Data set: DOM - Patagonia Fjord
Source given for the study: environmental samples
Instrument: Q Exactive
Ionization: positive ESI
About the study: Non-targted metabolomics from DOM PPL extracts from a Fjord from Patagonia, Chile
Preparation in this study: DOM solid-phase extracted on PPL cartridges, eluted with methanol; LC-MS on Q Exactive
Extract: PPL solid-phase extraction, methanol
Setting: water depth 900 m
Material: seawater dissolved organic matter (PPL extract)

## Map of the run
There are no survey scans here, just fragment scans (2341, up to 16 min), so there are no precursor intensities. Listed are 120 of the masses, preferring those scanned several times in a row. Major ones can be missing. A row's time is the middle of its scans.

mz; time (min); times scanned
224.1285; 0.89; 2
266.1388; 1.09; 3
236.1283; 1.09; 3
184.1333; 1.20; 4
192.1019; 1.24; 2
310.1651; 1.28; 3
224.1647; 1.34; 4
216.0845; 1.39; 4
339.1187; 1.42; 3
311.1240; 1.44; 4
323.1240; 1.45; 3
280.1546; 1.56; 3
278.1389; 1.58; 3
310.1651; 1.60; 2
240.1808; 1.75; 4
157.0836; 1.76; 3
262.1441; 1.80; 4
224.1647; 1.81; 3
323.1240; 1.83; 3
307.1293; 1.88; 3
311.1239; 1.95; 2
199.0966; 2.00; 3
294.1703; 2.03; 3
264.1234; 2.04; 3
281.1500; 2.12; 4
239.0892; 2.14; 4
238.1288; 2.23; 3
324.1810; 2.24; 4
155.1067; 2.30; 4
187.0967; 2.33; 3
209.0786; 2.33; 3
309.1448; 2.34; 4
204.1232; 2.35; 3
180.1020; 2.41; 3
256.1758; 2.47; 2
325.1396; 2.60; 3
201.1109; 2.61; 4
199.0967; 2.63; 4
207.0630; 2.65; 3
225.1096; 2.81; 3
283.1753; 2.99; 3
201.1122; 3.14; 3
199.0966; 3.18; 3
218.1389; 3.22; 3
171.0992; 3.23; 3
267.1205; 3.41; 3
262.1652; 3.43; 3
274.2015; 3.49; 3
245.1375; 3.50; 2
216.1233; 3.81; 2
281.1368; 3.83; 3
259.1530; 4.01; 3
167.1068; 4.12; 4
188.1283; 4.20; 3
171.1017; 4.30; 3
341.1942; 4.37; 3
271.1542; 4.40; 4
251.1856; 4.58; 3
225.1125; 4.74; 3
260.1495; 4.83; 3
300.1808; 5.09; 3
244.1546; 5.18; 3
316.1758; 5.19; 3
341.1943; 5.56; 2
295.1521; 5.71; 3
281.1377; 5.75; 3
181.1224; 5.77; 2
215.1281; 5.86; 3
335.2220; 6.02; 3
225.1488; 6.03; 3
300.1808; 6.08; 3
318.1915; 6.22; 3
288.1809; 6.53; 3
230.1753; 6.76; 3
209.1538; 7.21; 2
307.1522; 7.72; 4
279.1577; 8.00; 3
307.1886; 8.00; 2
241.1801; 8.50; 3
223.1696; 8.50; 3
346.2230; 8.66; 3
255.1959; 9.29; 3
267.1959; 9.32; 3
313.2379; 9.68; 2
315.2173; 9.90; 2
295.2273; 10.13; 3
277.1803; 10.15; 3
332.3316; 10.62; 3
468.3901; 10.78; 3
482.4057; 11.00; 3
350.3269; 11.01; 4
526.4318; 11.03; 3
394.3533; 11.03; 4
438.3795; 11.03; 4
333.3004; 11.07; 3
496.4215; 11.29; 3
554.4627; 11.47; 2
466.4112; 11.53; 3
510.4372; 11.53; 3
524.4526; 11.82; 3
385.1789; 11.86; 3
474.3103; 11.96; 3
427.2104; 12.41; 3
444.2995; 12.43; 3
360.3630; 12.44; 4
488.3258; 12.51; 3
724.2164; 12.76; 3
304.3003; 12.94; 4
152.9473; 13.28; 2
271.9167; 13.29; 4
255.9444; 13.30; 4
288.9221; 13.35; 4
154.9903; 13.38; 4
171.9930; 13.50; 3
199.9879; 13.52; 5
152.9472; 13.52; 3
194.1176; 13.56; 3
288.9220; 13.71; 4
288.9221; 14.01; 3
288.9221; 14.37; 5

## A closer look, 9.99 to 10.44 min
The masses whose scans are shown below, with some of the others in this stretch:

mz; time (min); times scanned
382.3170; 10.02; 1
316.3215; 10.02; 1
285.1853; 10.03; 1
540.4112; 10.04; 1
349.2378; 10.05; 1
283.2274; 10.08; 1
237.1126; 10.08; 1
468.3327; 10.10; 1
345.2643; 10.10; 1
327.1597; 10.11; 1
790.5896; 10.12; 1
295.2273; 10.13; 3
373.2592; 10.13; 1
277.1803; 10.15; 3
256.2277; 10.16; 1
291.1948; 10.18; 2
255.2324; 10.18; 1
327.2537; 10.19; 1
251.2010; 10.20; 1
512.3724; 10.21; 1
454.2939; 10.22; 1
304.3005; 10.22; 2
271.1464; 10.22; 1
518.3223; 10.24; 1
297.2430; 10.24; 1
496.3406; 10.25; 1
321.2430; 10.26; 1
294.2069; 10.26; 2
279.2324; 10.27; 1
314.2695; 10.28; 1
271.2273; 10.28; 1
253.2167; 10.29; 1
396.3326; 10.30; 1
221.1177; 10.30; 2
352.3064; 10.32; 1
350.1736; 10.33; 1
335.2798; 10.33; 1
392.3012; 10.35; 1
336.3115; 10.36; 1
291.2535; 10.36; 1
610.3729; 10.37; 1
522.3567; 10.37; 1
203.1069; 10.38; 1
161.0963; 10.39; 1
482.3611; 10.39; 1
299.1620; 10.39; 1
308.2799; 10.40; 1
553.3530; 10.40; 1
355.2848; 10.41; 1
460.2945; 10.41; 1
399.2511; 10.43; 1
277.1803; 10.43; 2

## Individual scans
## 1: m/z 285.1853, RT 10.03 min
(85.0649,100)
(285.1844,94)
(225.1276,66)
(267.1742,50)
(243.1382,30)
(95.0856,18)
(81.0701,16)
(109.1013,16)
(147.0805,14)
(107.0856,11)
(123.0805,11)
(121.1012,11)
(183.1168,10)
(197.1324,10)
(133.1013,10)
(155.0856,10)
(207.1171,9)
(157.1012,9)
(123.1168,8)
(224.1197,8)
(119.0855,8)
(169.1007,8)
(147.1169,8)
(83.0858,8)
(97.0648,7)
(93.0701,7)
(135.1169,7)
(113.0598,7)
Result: Ion formula C19H25O2+; adduct and structure open. This scan alone may not settle the call. Confidence 0.98.
Peak assignments:
  285.1844 C19H25O2+ (precursor)
  267.1742 C19H23O+
  243.1382 C16H19O2+
  225.1276 C16H17O+
  207.1171 C16H15+
  197.1324 C15H17+
  183.1168 C14H15+
  169.1007 C13H13+
  157.1012 C12H13+
  155.0856 C12H11+
  147.1169 C11H15+
  147.0805 C10H11O+
  135.1169 C10H15+
  123.1168 C9H15+
  119.0855 C9H11+
  113.0598 C6H9O2+
  109.1013 C8H13+
  107.0856 C8H11+
  97.0648 C6H9O+
  95.0856 C7H11+
  93.0701 C7H9+
  85.0649 C5H9O+
  83.0858 C6H11+
  81.0701 C6H9+

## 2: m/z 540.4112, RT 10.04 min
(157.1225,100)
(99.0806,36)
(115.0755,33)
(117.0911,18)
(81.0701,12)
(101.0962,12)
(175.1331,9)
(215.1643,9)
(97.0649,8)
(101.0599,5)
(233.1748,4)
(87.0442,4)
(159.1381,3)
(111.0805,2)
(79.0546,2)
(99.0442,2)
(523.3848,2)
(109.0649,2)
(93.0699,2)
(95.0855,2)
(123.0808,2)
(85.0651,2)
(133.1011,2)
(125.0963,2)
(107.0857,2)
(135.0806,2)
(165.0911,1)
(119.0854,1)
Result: C27H58NO9+; most likely C27H54O9 as [M+NH4]+. No structure assigned. Confidence 0.96. Likely class: Organooxygen compounds.
Ranked candidates for C27H54O9 [M+NH4]+:
  0.20 C=CCOCC(C)OCC(C)OCC(C)OCC(C)OCC(C)OCC(C)OCC(C)OCC(C)O (in silico)
  0.80 none of these
Peak assignments:
  215.1643 C12H23O3+
  175.1331 C9H19O3+
  157.1225 C9H17O2+
  117.0911 C6H13O2+
  115.0755 C6H11O2+
  101.0962 C6H13O+
  101.0599 C5H9O2+
  99.0806 C6H11O+
  97.0649 C6H9O+
  81.0701 C6H9+

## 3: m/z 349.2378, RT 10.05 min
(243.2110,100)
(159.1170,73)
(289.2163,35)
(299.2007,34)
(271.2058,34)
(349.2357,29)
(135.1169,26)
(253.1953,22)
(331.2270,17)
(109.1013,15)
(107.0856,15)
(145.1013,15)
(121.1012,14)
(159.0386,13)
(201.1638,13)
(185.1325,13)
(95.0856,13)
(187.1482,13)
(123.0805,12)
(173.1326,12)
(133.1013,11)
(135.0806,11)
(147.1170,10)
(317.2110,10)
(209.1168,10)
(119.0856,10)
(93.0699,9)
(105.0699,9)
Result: C21H33O4+; most likely C21H32O4 as [M+H]+. No structure assigned. Confidence 0.85.
Peak assignments:
  349.2357 C21H33O4+ (precursor)
  331.2270 C21H31O3+
  317.2110 C20H29O3+
  299.2007 C20H27O2+
  289.2163 C19H29O2+
  271.2058 C19H27O+
  253.1953 C19H25+
  243.2110 C18H27+
  209.1168 C12H17O3+
  201.1638 C15H21+
  187.1482 C14H19+
  185.1325 C14H17+
  173.1326 C13H17+
  159.1170 C12H15+
  147.1170 C11H15+
  145.1013 C11H13+
  135.1169 C10H15+
  119.0856 C9H11+
  109.1013 C8H13+
  107.0856 C8H11+
  105.0699 C8H9+
  95.0856 C7H11+
  93.0699 C7H9+

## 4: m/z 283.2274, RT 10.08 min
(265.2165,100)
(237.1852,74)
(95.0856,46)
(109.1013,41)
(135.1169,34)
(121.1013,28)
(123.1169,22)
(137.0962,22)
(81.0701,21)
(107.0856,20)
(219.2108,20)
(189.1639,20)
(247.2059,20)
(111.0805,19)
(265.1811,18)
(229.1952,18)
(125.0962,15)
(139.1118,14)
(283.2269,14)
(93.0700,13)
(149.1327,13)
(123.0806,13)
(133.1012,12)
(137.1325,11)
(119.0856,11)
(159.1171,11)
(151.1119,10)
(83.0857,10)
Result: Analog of FA 18:2;O; mass difference -14.0157, -CH2. Ion C17H31O3+, neutral C17H30O3. Treat the relationship as a lead only.
Peak assignments:
  283.2269 C17H31O3+ (precursor)
  265.2165 C17H29O2+
  247.2059 C17H27O+
  229.1952 C17H25+
  219.2108 C16H27+
  151.1119 C10H15O+
  149.1327 C11H17+
  139.1118 C9H15O+
  137.1325 C10H17+
  137.0962 C9H13O+
  135.1169 C10H15+
  125.0962 C8H13O+
  123.1169 C9H15+
  119.0856 C9H11+
  111.0805 C7H11O+
  109.1013 C8H13+
  107.0856 C8H11+
  95.0856 C7H11+
  93.0700 C7H9+
  83.0857 C6H11+
  81.0701 C6H9+

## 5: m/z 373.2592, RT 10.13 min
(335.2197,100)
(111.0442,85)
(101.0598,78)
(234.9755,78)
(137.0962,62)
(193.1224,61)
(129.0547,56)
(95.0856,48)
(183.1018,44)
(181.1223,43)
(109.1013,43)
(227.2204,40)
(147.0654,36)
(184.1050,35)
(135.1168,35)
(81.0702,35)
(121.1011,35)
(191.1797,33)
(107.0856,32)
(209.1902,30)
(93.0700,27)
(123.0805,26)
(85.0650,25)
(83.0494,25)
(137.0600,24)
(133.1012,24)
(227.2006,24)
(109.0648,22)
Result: Losses from the precursor: C6H10O4 to 227.2006. Low-mass fragments fit 147.0654 C6H11O4+, 137.0962 C9H13O+, 137.0600 C8H9O2+, 135.1168 C10H15+, 129.0547 C6H9O3+, 111.0442 C6H7O2+, 109.1013 C8H13+, 109.0648 C7H9O+, 107.0856 C8H11+, 101.0598 C5H9O2+, 95.0856 C7H11+, 93.0700 C7H9+, 85.0650 C5H9O+, 83.0494 C5H7O+, 81.0702 C6H9+. Formula: undetermined. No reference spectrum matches.

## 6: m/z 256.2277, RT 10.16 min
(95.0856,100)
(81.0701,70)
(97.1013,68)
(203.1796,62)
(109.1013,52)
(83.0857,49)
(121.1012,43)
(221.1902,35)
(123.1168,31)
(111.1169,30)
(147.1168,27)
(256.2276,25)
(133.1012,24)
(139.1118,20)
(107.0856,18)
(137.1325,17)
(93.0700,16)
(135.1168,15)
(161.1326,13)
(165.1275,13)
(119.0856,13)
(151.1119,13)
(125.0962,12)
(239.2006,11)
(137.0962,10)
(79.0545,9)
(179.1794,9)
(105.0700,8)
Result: Ion formula C15H30NO2+; adduct and structure open. Confidence 0.99.
Peak assignments:
  256.2276 C15H30NO2+ (precursor)
  239.2006 C15H27O2+
  221.1902 C15H25O+
  203.1796 C15H23+
  179.1794 C13H23+
  161.1326 C12H17+
  139.1118 C9H15O+
  137.1325 C10H17+
  137.0962 C9H13O+
  135.1168 C10H15+
  125.0962 C8H13O+
  123.1168 C9H15+
  119.0856 C9H11+
  111.1169 C8H15+
  109.1013 C8H13+
  107.0856 C8H11+
  105.0700 C8H9+
  97.1013 C7H13+
  95.0856 C7H11+
  93.0700 C7H9+
  83.0857 C6H11+
  81.0701 C6H9+
  79.0545 C6H7+

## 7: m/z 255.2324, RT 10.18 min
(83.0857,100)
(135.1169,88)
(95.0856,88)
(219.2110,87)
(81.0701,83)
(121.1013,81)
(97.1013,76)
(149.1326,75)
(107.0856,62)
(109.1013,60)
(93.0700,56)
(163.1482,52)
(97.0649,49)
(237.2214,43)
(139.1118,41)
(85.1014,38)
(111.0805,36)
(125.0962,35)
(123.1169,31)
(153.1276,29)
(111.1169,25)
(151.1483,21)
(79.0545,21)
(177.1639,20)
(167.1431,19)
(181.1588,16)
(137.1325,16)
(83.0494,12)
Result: Ion formula C16H31O2+; adduct and structure open. Confidence 1.00. Likely class: Fatty Acyls.
Peak assignments:
  237.2214 C16H29O+
  219.2110 C16H27+
  181.1588 C12H21O+
  177.1639 C13H21+
  167.1431 C11H19O+
  153.1276 C10H17O+
  151.1483 C11H19+
  139.1118 C9H15O+
  137.1325 C10H17+
  135.1169 C10H15+
  125.0962 C8H13O+
  123.1169 C9H15+
  111.1169 C8H15+
  111.0805 C7H11O+
  109.1013 C8H13+
  107.0856 C8H11+
  97.1013 C7H13+
  97.0649 C6H9O+
  95.0856 C7H11+
  93.0700 C7H9+
  85.1014 C6H13+
  83.0857 C6H11+
  83.0494 C5H7O+
  81.0701 C6H9+
  79.0545 C6H7+

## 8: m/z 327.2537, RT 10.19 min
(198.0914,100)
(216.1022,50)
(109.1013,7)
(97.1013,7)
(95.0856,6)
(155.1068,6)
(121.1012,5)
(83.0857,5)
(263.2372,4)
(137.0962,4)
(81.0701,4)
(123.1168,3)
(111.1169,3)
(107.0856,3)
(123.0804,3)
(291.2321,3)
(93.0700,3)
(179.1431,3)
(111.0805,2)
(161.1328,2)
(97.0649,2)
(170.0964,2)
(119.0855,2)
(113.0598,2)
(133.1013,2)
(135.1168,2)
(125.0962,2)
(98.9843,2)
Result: Tentative composition C19H35O4+. This scan alone may not settle the call. Some main peaks are unassigned, so the spectrum may be mixed.

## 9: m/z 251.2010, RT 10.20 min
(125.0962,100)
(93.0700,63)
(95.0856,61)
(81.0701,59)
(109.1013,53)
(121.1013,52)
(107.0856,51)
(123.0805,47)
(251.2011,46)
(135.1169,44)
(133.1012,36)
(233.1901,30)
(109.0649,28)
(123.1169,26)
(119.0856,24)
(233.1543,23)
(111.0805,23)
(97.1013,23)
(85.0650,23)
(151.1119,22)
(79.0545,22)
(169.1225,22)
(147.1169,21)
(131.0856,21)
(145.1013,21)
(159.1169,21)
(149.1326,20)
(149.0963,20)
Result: Ion formula C16H27O2+; adduct and structure open. Confidence 1.00.
Peak assignments:
  251.2011 C16H27O2+ (precursor)
  233.1901 C16H25O+
  169.1225 C10H17O2+
  151.1119 C10H15O+
  149.1326 C11H17+
  149.0963 C10H13O+
  147.1169 C11H15+
  135.1169 C10H15+
  131.0856 C10H11+
  125.0962 C8H13O+
  123.1169 C9H15+
  119.0856 C9H11+
  111.0805 C7H11O+
  109.1013 C8H13+
  109.0649 C7H9O+
  107.0856 C8H11+
  97.1013 C7H13+
  95.0856 C7H11+
  93.0700 C7H9+
  85.0650 C5H9O+
  81.0701 C6H9+
  79.0545 C6H7+

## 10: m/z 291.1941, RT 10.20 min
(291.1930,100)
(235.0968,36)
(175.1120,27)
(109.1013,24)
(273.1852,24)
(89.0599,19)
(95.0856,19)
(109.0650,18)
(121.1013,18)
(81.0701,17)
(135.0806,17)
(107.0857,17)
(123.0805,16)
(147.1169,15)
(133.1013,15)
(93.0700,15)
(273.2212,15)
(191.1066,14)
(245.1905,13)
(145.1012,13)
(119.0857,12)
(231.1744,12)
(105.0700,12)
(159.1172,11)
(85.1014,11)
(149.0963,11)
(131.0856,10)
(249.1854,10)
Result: Low-mass fragments fit 159.1172 C12H15+, 149.0963 C10H13O+, 147.1169 C11H15+, 145.1012 C11H13+, 131.0856 C10H11+, 119.0857 C9H11+, 109.1013 C8H13+, 109.0650 C7H9O+, 107.0857 C8H11+, 105.0700 C8H9+, 95.0856 C7H11+, 93.0700 C7H9+, 89.0599 C4H9O2+, 85.1014 C6H13+, 81.0701 C6H9+. Often a marker: 89.0599 (polyethylene glycol unit); isomers are possible. Formula: undetermined. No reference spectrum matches.

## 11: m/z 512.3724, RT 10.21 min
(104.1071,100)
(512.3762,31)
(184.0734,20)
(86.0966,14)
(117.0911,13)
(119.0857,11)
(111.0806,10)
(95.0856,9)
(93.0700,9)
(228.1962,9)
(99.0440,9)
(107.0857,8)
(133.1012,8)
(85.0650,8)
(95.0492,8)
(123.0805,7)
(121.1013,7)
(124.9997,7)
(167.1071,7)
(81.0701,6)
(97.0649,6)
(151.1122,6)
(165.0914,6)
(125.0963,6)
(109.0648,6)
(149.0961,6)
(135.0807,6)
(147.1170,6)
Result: Ion formula C25H55NO7P+; adduct and structure open. Confidence 0.96. Likely class: Glycerophospholipids.
Peak assignments:
  512.3762 C25H55NO7P+ (precursor)
  228.1962 C13H26NO2+
  184.0734 C5H15NO4P+
  167.1071 C10H15O2+
  165.0914 C10H13O2+
  151.1122 C10H15O+
  149.0961 C10H13O+
  147.1170 C11H15+
  125.0963 C8H13O+
  124.9997 C2H6O4P+
  119.0857 C9H11+
  117.0911 C6H13O2+
  111.0806 C7H11O+
  109.0648 C7H9O+
  107.0857 C8H11+
  104.1071 C5H14NO+
  99.0440 C5H7O2+
  97.0649 C6H9O+
  95.0856 C7H11+
  95.0492 C6H7O+
  93.0700 C7H9+
  86.0966 C5H12N+
  85.0650 C5H9O+
  81.0701 C6H9+

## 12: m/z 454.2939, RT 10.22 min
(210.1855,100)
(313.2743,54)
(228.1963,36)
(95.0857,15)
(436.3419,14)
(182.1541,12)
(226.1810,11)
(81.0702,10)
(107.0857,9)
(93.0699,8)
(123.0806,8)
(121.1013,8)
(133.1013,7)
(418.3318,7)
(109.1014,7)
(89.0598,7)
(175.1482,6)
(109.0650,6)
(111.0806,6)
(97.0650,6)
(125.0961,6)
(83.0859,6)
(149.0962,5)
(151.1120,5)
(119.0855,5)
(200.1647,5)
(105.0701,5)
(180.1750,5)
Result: Lipid: LPE 16:0 (C21H44NO7P, [M+H]+). The spectrum gives chain length, not branching or attachment site.
Peak assignments:
  313.2743 C19H37O3+
  228.1963 C13H26NO2+
  226.1810 C13H24NO2+
  210.1855 C13H24NO+
  200.1647 C11H22NO2+
  182.1541 C11H20NO+
  180.1750 C12H22N+
  175.1482 C13H19+
  151.1120 C10H15O+
  149.0962 C10H13O+
  125.0961 C8H13O+
  119.0855 C9H11+
  111.0806 C7H11O+
  109.1014 C8H13+
  109.0650 C7H9O+
  107.0857 C8H11+
  105.0701 C8H9+
  97.0650 C6H9O+
  95.0857 C7H11+
  93.0699 C7H9+
  89.0598 C4H9O2+
  83.0859 C6H11+
  81.0702 C6H9+

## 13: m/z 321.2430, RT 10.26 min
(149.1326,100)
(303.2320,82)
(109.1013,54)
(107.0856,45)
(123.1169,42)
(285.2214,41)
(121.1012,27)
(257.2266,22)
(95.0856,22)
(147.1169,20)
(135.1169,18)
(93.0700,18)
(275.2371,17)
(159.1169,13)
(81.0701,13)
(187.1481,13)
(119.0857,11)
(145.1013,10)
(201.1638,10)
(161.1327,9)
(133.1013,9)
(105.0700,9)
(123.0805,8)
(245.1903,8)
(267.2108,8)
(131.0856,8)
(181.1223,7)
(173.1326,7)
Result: Ion formula C20H33O3+; adduct and structure open. Confidence 1.00. Likely class: Prenol lipids.
Peak assignments:
  303.2320 C20H31O2+
  285.2214 C20H29O+
  275.2371 C19H31O+
  267.2108 C20H27+
  257.2266 C19H29+
  245.1903 C17H25O+
  201.1638 C15H21+
  187.1481 C14H19+
  181.1223 C11H17O2+
  173.1326 C13H17+
  161.1327 C12H17+
  159.1169 C12H15+
  149.1326 C11H17+
  147.1169 C11H15+
  145.1013 C11H13+
  135.1169 C10H15+
  131.0856 C10H11+
  123.1169 C9H15+
  119.0857 C9H11+
  109.1013 C8H13+
  107.0856 C8H11+
  105.0700 C8H9+
  95.0856 C7H11+
  93.0700 C7H9+
  81.0701 C6H9+

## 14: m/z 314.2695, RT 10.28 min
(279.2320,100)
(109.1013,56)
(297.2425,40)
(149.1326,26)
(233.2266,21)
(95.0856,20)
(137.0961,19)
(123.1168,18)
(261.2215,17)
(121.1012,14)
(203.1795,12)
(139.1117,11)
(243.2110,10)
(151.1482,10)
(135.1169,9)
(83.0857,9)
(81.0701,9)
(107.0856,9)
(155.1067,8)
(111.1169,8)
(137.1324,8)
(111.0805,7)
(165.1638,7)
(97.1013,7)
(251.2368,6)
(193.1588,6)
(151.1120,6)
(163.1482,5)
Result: Ion formula C18H36NO3+; adduct and structure open. Confidence 1.00.
Peak assignments:
  297.2425 C18H33O3+
  279.2320 C18H31O2+
  261.2215 C18H29O+
  251.2368 C17H31O+
  243.2110 C18H27+
  233.2266 C17H29+
  203.1795 C15H23+
  165.1638 C12H21+
  163.1482 C12H19+
  155.1067 C9H15O2+
  151.1482 C11H19+
  151.1120 C10H15O+
  149.1326 C11H17+
  139.1117 C9H15O+
  137.1324 C10H17+
  137.0961 C9H13O+
  135.1169 C10H15+
  123.1168 C9H15+
  111.1169 C8H15+
  111.0805 C7H11O+
  109.1013 C8H13+
  107.0856 C8H11+
  97.1013 C7H13+
  95.0856 C7H11+
  83.0857 C6H11+
  81.0701 C6H9+

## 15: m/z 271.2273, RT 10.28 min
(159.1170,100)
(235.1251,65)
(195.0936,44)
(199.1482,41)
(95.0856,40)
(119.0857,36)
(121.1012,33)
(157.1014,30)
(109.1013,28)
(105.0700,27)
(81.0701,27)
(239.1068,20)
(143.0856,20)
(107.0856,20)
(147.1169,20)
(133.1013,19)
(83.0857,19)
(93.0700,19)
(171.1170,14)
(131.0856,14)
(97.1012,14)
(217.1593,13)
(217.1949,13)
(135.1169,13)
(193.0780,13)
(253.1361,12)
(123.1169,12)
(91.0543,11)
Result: Tentative composition C16H31O3+. This ion alone may not settle the call. Confidence 0.87.
Peak assignments:
  217.1949 C16H25+
  147.1169 C11H15+
  135.1169 C10H15+
  131.0856 C10H11+
  123.1169 C9H15+
  119.0857 C9H11+
  109.1013 C8H13+
  107.0856 C8H11+
  105.0700 C8H9+
  97.1012 C7H13+
  95.0856 C7H11+
  93.0700 C7H9+
  91.0543 C7H7+
  83.0857 C6H11+
  81.0701 C6H9+

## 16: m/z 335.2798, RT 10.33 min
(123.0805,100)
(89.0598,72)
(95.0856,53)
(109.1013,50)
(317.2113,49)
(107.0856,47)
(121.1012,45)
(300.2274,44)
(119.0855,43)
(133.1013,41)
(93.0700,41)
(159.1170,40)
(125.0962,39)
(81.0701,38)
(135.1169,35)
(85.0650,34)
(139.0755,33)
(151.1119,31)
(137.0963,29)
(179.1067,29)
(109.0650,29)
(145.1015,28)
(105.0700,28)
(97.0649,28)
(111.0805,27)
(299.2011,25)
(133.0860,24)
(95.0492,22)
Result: C18H39O5+; most likely C18H38O5 as [M+H]+. No structure assigned. Confidence 0.92. Likely class: Organooxygen compounds.
Ranked candidates for C18H38O5 [M+H]+:
  0.28 2-[2-[2-(2-decoxyethoxy)ethoxy]ethoxy]ethanol, CCCCCCCCCCOCCOCCOCCOCCO
  0.72 none of these
Peak assignments:
  159.1170 C12H15+
  151.1119 C10H15O+
  145.1015 C11H13+
  139.0755 C8H11O2+
  137.0963 C9H13O+
  135.1169 C10H15+
  125.0962 C8H13O+
  119.0855 C9H11+
  111.0805 C7H11O+
  109.1013 C8H13+
  109.0650 C7H9O+
  107.0856 C8H11+
  105.0700 C8H9+
  97.0649 C6H9O+
  95.0856 C7H11+
  95.0492 C6H7O+
  93.0700 C7H9+
  85.0650 C5H9O+
  81.0701 C6H9+

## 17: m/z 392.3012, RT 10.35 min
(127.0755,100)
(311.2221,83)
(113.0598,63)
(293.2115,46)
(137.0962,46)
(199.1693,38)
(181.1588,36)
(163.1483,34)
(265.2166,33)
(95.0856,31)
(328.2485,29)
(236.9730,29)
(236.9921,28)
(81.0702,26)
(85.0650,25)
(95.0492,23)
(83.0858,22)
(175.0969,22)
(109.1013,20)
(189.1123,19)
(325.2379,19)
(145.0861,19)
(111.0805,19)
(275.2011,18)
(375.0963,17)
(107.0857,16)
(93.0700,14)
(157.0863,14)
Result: Ion formula C20H42NO6+; adduct and structure open. Confidence 0.99.
Peak assignments:
  328.2485 C18H34NO4+
  325.2379 C19H33O4+
  311.2221 C18H31O4+
  293.2115 C18H29O3+
  275.2011 C18H27O2+
  265.2166 C17H29O2+
  199.1693 C12H23O2+
  189.1123 C9H17O4+
  181.1588 C12H21O+
  175.0969 C8H15O4+
  163.1483 C12H19+
  157.0863 C8H13O3+
  145.0861 C7H13O3+
  137.0962 C9H13O+
  127.0755 C7H11O2+
  113.0598 C6H9O2+
  111.0805 C7H11O+
  109.1013 C8H13+
  107.0857 C8H11+
  95.0856 C7H11+
  95.0492 C6H7O+
  93.0700 C7H9+
  85.0650 C5H9O+
  83.0858 C6H11+
  81.0702 C6H9+

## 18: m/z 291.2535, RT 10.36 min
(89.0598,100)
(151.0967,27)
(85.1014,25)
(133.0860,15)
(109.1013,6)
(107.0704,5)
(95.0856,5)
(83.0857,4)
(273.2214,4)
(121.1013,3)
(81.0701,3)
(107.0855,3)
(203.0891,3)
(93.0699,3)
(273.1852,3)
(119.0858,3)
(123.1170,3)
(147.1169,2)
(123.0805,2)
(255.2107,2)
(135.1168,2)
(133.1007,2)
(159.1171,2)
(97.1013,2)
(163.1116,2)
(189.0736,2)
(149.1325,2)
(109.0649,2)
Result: C16H35O4+; most likely C16H34O4 as [M+H]+. No structure assigned. Confidence 0.96. Likely class: Organooxygen compounds.
Peak assignments:
  151.0967 C6H15O4+
  109.1013 C8H13+
  107.0704 C4H11O3+
  95.0856 C7H11+
  85.1014 C6H13+
  83.0857 C6H11+

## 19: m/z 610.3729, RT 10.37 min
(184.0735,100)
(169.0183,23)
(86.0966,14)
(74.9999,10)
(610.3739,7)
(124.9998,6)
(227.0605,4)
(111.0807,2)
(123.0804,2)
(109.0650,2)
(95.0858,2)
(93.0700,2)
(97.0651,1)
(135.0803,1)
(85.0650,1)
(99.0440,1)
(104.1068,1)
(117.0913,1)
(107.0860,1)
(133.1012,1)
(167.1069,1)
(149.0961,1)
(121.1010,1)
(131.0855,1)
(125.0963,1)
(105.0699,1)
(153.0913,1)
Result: Ion formula C29H57NO10P+; adduct and structure open. Confidence 0.99. Likely class: Glycerophospholipids.
Peak assignments:
  610.3739 C29H57NO10P+ (precursor)
  184.0735 C5H15NO4P+
  124.9998 C2H6O4P+
  86.0966 C5H12N+

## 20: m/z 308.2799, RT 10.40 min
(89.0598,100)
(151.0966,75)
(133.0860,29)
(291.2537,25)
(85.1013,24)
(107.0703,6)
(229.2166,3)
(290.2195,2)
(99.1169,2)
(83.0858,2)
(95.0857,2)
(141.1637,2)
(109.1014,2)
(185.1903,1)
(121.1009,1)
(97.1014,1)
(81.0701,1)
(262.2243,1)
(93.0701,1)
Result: Comes out with scan 18, and the two masses fit one molecule, C16H34O4, as [M+H]+ there and [M+NH4]+ here. [M+NH4]+ of C16H34O4; a weak lead is 2-[2-(2-decoxyethoxy)ethoxy]ethanol, CCCCCCCCCCOCCOCCOCCO or something close to it. Confidence 0.56. Likely class: Organooxygen compounds.
Peak assignments:
  291.2537 C16H35O4+
  151.0966 C6H15O4+
  107.0703 C4H11O3+
  85.1013 C6H13+

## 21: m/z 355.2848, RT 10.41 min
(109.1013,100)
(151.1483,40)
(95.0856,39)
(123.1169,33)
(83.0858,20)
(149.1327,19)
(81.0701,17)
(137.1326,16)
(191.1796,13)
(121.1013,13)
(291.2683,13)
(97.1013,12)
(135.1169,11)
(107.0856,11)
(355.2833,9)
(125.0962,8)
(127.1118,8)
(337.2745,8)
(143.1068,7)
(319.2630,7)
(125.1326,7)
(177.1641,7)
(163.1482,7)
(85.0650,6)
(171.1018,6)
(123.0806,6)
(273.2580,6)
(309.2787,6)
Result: C21H39O4+; most likely C21H38O4 as [M+H]+. No structure assigned. Confidence 0.81.
Peak assignments:
  355.2833 C21H39O4+ (precursor)
  337.2745 C21H37O3+
  319.2630 C21H35O2+
  309.2787 C20H37O2+
  291.2683 C20H35O+
  273.2580 C20H33+
  191.1796 C14H23+
  177.1641 C13H21+
  171.1018 C9H15O3+
  163.1482 C12H19+
  151.1483 C11H19+
  149.1327 C11H17+
  143.1068 C8H15O2+
  137.1326 C10H17+
  135.1169 C10H15+
  127.1118 C8H15O+
  125.1326 C9H17+
  125.0962 C8H13O+
  123.1169 C9H15+
  109.1013 C8H13+
  107.0856 C8H11+
  97.1013 C7H13+
  95.0856 C7H11+
  85.0650 C5H9O+
  83.0858 C6H11+
  81.0701 C6H9+

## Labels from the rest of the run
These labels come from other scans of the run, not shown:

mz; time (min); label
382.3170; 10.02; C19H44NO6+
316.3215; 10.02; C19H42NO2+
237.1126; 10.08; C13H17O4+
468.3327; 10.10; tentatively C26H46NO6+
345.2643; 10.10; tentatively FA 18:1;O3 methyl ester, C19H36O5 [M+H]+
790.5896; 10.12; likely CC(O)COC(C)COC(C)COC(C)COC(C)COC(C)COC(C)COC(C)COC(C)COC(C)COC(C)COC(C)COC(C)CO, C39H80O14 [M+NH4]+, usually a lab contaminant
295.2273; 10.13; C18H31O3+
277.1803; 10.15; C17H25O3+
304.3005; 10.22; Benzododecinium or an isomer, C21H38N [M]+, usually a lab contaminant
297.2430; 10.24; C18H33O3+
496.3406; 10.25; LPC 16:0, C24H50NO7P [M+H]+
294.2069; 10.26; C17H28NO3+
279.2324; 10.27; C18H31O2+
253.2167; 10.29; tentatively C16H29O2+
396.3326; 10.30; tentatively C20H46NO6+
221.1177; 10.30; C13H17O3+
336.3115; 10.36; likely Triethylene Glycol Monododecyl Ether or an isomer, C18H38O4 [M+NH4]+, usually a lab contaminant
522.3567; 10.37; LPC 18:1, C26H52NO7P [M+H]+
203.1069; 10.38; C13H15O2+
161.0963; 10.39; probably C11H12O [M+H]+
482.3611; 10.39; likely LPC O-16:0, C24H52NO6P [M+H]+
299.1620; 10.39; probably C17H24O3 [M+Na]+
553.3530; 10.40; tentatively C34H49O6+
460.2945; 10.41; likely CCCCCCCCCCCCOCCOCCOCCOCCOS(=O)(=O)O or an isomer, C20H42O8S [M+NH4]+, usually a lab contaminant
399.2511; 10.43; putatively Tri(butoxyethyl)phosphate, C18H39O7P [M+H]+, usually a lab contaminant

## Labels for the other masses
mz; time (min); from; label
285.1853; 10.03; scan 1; probably C19H25O2+
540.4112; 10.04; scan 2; probably C27H54O9 [M+NH4]+
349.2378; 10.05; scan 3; probably C21H32O4 [M+H]+
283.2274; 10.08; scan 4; C17H31O3+
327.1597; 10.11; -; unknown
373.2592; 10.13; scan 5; unknown
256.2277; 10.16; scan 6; C15H30NO2+
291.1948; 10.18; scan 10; unknown
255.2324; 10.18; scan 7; C16H31O2+
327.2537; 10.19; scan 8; tentatively C19H35O4+ (the spectrum may be mixed)
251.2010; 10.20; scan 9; C16H27O2+
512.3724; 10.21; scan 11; C25H55NO7P+
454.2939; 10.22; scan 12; LPE 16:0, C21H44NO7P [M+H]+
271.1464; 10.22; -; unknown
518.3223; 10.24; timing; probably [M+Na]+ of the molecule that gives 496.3406 (LPC 16:0)
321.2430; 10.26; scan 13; C20H33O3+
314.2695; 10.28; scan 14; C18H36NO3+
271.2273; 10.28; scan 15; tentatively C16H31O3+
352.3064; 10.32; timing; probably [M+NH4]+ of the molecule that gives 335.2798 (C18H38O5)
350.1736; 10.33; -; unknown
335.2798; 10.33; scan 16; probably C18H38O5 [M+H]+
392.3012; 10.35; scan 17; C20H42NO6+
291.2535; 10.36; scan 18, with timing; probably [M+H]+ of the molecule that gives 308.2799 (tentatively 2-[2-(2-decoxyethoxy)ethoxy]ethanol or an isomer), usually a lab contaminant
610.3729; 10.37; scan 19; C29H57NO10P+
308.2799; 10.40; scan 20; tentatively 2-[2-(2-decoxyethoxy)ethoxy]ethanol or an isomer, C16H34O4 [M+NH4]+, usually a lab contaminant
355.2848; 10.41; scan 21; probably C21H38O4 [M+H]+
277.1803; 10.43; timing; probably [M+H]+ of the molecule that gives 299.1620 (C17H24O3)

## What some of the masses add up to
- At 10.25 min, 2 masses probably come from one molecule, LPC 16:0 (C24H50NO7P): 496.3406 [M+H]+ and 518.3223 [M+Na]+.
- At 10.33 min, 2 masses probably come from one molecule, C18H38O5: 335.2798 [M+H]+ and 352.3064 [M+NH4]+.
- At 10.39 min, 2 masses probably come from one molecule, C17H24O3: 299.1620 [M+Na]+ and 277.1803 [M+H]+.
- At 10.40 min, 2 masses probably come from one molecule, tentatively 2-[2-(2-decoxyethoxy)ethoxy]ethanol or an isomer (C16H34O4), usually a lab contaminant: 308.2799 [M+NH4]+ and 291.2535 [M+H]+.